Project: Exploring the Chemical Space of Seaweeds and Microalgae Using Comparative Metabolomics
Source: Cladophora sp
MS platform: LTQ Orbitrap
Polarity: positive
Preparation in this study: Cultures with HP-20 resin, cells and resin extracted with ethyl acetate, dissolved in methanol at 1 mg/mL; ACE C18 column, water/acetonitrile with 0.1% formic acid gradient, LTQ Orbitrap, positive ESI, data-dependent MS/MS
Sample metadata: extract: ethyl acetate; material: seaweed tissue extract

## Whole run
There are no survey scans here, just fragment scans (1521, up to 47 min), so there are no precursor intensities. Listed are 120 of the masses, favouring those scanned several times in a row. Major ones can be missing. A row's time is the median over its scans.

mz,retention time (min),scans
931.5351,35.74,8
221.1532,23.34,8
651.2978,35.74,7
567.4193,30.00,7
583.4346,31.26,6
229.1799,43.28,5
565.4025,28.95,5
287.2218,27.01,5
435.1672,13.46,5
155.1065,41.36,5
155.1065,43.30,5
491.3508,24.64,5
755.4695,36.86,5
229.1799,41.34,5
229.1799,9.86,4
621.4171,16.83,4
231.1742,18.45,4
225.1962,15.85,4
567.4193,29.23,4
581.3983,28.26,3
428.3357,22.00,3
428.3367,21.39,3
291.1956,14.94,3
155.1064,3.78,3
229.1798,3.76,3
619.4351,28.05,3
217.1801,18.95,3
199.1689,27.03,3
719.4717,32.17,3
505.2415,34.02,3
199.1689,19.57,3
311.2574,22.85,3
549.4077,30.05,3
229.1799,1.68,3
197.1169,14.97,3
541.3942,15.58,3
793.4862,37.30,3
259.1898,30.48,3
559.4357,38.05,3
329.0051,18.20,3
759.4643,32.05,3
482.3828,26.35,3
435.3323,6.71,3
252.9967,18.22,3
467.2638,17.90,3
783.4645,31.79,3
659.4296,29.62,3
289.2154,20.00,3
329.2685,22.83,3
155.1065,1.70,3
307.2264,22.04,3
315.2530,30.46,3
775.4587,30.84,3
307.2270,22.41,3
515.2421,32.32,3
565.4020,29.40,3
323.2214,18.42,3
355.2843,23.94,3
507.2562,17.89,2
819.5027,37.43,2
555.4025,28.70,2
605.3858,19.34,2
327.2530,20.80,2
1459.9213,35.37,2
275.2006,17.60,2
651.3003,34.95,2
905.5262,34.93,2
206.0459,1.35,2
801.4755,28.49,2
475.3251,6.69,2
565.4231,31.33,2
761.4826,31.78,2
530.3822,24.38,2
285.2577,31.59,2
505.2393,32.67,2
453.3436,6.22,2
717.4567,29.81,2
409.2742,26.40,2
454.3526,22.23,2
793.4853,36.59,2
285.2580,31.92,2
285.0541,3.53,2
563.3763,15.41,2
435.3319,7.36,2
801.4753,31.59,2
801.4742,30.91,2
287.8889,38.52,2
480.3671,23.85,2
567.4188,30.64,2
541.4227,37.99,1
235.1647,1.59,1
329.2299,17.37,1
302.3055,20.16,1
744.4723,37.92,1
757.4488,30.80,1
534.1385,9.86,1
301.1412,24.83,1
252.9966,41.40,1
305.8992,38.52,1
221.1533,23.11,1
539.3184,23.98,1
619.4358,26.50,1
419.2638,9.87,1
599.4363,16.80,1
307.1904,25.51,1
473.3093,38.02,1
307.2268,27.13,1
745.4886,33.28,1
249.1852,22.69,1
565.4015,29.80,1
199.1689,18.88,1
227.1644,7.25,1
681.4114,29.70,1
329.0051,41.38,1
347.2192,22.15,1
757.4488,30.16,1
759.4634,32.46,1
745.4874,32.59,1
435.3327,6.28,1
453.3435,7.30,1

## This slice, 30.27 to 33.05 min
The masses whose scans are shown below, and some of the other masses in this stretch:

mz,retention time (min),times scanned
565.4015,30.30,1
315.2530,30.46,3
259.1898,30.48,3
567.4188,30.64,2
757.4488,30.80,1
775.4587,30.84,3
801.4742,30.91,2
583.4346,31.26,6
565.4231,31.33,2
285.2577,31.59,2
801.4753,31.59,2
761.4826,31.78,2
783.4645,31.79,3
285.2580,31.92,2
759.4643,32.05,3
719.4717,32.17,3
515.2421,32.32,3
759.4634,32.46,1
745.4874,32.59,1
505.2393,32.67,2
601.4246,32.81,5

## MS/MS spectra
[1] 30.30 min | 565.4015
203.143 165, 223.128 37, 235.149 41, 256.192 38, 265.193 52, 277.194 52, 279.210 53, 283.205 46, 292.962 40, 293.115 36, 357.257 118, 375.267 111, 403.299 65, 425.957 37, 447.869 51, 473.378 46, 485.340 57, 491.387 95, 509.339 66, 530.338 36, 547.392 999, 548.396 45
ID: Ranked ion formulas (unconfirmed): C38H54NaO2+ 0.17. Mass differences fit H2O to 547.392.

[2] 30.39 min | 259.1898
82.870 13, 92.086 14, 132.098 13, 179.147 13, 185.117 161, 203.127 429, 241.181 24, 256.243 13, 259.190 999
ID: C14H27O4+; most likely C14H26O4 as [M+H]+. No structure assigned. A better scan would help confirm this.
Candidates for C14H26O4 [M+H]+, with the chance of each: dibutyladipate, CCCCOC(=O)CCCCC(=O)OCCCC 0.08; Diisobutyl adipate, CC(C)COC(=O)CCCCC(=O)OCC(C)C 0.04; 10-butoxy-10-oxodecanoic acid, CCCCOC(=O)CCCCCCCCC(=O)O (in silico) 0.03; none of these 0.85
Peak formulas, by exact mass: 185.117 C10H17O3+; 203.127 C10H19O4+; 241.181 C14H25O3+; 259.190 C14H27O4+ (precursor)

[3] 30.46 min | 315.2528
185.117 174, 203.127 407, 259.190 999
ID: Likely Dibutyl sebacate, CCCCOC(=O)CCCCCCCCC(=O)OCCCC (C18H34O4, [M+H]+). Class: Fatty Acyls.
Candidates for C18H34O4 [M+H]+, with the chance of each: Dibutyl sebacate, CCCCOC(=O)CCCCCCCCC(=O)OCCCC 0.87; none of these 0.13
Peak formulas, by exact mass: 185.117 C10H17O3+; 203.127 C10H19O4+; 259.190 C14H27O4+

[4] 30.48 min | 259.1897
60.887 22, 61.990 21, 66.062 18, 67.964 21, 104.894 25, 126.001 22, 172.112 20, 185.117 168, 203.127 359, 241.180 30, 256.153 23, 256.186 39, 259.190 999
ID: C14H27O4+; most likely C14H26O4 as [M+H]+. No structure assigned. A better scan would help confirm this.
Candidates for C14H26O4 [M+H]+, with the chance of each: dibutyladipate, CCCCOC(=O)CCCCC(=O)OCCCC 0.07; Diisobutyl adipate, CC(C)COC(=O)CCCCC(=O)OCC(C)C 0.03; 10-butoxy-10-oxodecanoic acid, CCCCOC(=O)CCCCCCCCC(=O)O (in silico) 0.03; none of these 0.87
Peak formulas, by exact mass: 185.117 C10H17O3+; 203.127 C10H19O4+; 241.180 C14H25O3+; 259.190 C14H27O4+ (precursor)

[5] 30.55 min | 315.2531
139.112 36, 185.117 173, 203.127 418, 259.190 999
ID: Likely Dibutyl sebacate, CCCCOC(=O)CCCCCCCCC(=O)OCCCC (C18H34O4, [M+H]+). Class: Fatty Acyls.
Candidates for C18H34O4 [M+H]+, with the chance of each: Dibutyl sebacate, CCCCOC(=O)CCCCCCCCC(=O)OCCCC 0.87; none of these 0.13
Peak formulas, by exact mass: 185.117 C10H17O3+; 203.127 C10H19O4+; 259.190 C14H27O4+

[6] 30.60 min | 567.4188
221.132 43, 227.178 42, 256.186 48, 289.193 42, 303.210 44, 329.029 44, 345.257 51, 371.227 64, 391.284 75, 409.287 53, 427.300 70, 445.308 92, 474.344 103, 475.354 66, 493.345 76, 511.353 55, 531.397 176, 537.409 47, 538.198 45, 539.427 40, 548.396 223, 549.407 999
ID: Ranked ion formulas (unconfirmed): C32H59N2O4S+ 0.40. Mass differences fit H2O to 549.407, 2 H2O to 531.397.

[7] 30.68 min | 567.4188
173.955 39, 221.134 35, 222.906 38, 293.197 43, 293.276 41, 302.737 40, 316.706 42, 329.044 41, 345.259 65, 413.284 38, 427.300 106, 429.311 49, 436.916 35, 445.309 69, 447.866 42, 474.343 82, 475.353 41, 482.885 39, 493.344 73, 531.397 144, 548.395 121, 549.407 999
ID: Mass differences fit H2O to 549.407, 2 H2O to 531.397.

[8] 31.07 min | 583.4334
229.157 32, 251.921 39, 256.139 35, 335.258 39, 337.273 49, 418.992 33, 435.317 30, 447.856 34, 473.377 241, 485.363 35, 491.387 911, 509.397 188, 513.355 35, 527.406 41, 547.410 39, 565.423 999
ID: Ranked ion formulas (unconfirmed): C35H60NaO5+ 0.42. Mass differences fit H2O to 565.423.

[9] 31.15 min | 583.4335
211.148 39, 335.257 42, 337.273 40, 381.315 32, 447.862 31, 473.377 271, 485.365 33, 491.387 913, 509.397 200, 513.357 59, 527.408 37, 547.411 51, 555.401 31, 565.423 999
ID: Ranked ion formulas (unconfirmed): C35H60NaO5+ 0.41. Mass differences fit H2O to 565.423.

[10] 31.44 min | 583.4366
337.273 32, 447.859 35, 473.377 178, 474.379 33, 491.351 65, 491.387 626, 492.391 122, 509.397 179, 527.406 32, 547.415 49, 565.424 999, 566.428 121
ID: Ranked ion formulas (unconfirmed): C37H59O5+ 0.93. If C37H59O5+: peaks explained: 565.424 C37H57O4+, 547.415 C37H55O3+, 509.397 C34H53O3+, 491.387 C34H51O2+, 473.377 C34H49O+.

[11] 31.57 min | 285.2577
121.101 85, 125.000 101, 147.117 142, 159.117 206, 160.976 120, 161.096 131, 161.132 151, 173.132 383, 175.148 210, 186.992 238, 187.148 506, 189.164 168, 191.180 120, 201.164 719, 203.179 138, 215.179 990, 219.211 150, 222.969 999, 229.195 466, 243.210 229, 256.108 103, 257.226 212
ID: Tentative composition C21H33+.
Peak formulas, by exact mass: 121.101 C9H13+; 147.117 C11H15+; 159.117 C12H15+; 161.132 C12H17+; 173.132 C13H17+; 175.148 C13H19+; 187.148 C14H19+; 189.164 C14H21+; 191.180 C14H23+; 201.164 C15H21+; 203.179 C15H23+; 215.179 C16H23+; 219.211 C16H27+; 229.195 C17H25+; 243.210 C18H27+; 257.226 C19H29+

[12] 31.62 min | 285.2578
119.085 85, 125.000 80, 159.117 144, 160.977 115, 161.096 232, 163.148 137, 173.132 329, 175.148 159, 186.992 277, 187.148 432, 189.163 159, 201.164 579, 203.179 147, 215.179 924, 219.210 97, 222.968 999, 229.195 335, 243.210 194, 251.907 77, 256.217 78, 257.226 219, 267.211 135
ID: Tentative composition C21H33+.
Peak formulas, by exact mass: 119.085 C9H11+; 159.117 C12H15+; 163.148 C12H19+; 173.132 C13H17+; 175.148 C13H19+; 187.148 C14H19+; 189.163 C14H21+; 201.164 C15H21+; 203.179 C15H23+; 215.179 C16H23+; 219.210 C16H27+; 229.195 C17H25+; 243.210 C18H27+; 257.226 C19H29+

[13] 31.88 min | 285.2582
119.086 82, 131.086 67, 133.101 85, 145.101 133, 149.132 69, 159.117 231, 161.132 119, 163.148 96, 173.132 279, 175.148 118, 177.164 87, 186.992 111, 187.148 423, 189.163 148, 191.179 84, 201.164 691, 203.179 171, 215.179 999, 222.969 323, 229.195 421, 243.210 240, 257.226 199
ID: Tentative composition C21H33+.
Peak formulas, by exact mass: 119.086 C9H11+; 131.086 C10H11+; 133.101 C10H13+; 145.101 C11H13+; 149.132 C11H17+; 159.117 C12H15+; 161.132 C12H17+; 163.148 C12H19+; 173.132 C13H17+; 175.148 C13H19+; 177.164 C13H21+; 187.148 C14H19+; 189.163 C14H21+; 191.179 C14H23+; 201.164 C15H21+; 203.179 C15H23+; 215.179 C16H23+; 229.195 C17H25+; 243.210 C18H27+; 257.226 C19H29+

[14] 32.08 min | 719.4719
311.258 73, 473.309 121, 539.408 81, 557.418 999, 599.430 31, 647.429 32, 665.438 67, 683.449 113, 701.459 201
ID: Mass differences fit 2 H2O to 683.449, C6H10O5 to 557.418.

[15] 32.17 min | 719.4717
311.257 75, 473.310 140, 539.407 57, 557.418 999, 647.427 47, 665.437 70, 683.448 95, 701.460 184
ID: Ranked ion formulas (unconfirmed): C39H68NaO10+ 0.12. Mass differences fit H2O to 701.460, C6H10O5 to 557.418.

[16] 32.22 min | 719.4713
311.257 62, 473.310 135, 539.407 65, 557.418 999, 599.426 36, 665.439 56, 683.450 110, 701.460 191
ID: Mass differences fit H2O to 701.460, 2 H2O to 683.450, C6H10O5 to 557.418.

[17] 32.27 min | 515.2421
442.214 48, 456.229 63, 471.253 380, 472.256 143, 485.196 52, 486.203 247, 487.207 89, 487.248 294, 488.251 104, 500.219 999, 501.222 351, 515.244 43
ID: Mass differences fit CO to 487.248, CO2 to 471.253.

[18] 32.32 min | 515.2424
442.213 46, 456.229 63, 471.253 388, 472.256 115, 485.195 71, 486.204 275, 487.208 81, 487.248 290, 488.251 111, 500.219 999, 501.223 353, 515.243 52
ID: Mass differences fit CO to 487.248, CO2 to 471.253.

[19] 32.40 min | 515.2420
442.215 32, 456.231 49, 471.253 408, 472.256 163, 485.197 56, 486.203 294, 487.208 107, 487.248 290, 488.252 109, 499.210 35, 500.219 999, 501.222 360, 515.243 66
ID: Mass differences fit CO to 487.248, CO2 to 471.253.

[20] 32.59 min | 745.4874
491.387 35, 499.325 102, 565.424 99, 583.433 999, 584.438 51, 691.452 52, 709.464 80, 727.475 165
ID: Mass differences fit H2O to 727.475, C6H10O5 to 583.433.

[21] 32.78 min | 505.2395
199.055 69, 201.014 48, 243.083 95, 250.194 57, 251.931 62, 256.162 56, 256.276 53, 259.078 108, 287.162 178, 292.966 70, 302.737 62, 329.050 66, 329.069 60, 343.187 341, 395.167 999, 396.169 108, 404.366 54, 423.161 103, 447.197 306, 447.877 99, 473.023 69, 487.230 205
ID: Mass differences fit H2O to 487.230, C6H10O5 to 343.187.

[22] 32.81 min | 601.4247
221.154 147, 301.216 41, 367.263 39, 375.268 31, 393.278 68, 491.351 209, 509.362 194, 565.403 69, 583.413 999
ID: Tentative composition C40H57O4+.
Peak formulas, by exact mass: 221.154 C14H21O2+; 301.216 C20H29O2+; 393.278 C27H37O2+; 491.351 C33H47O3+; 509.362 C33H49O4+; 565.403 C40H53O2+; 583.413 C40H55O3+

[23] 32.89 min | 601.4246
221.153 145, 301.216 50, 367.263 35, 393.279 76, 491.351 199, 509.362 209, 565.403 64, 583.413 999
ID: Tentative composition C40H57O4+.
Peak formulas, by exact mass: 221.153 C14H21O2+; 301.216 C20H29O2+; 393.279 C27H37O2+; 491.351 C33H47O3+; 509.362 C33H49O4+; 565.403 C40H53O2+; 583.413 C40H55O3+

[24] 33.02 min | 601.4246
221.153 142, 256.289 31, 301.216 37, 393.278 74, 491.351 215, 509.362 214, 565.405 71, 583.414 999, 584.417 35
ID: Tentative composition C40H57O4+.
Peak formulas, by exact mass: 221.153 C14H21O2+; 393.278 C27H37O2+; 491.351 C33H47O3+; 509.362 C33H49O4+; 565.405 C40H53O2+; 583.414 C40H55O3+

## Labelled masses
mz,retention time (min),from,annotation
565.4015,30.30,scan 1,not assigned
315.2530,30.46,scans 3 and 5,"likely Dibutyl sebacate, C18H34O4 [M+H]+, usually a lab contaminant"
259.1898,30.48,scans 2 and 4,probably C14H26O4 [M+H]+
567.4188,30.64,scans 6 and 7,not assigned
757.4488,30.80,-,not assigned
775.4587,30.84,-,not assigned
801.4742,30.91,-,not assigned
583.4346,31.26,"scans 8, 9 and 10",not assigned
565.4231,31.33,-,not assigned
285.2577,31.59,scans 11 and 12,tentatively C21H33+
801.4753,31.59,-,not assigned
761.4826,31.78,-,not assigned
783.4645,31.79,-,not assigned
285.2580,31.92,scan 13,tentatively C21H33+
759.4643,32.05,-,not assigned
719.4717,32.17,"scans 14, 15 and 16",not assigned
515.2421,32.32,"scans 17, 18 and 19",not assigned
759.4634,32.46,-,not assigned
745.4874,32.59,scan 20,not assigned
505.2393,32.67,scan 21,not assigned
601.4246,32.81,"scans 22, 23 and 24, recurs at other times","tentatively C40H57O4+ (perhaps background, or a peak's tail)"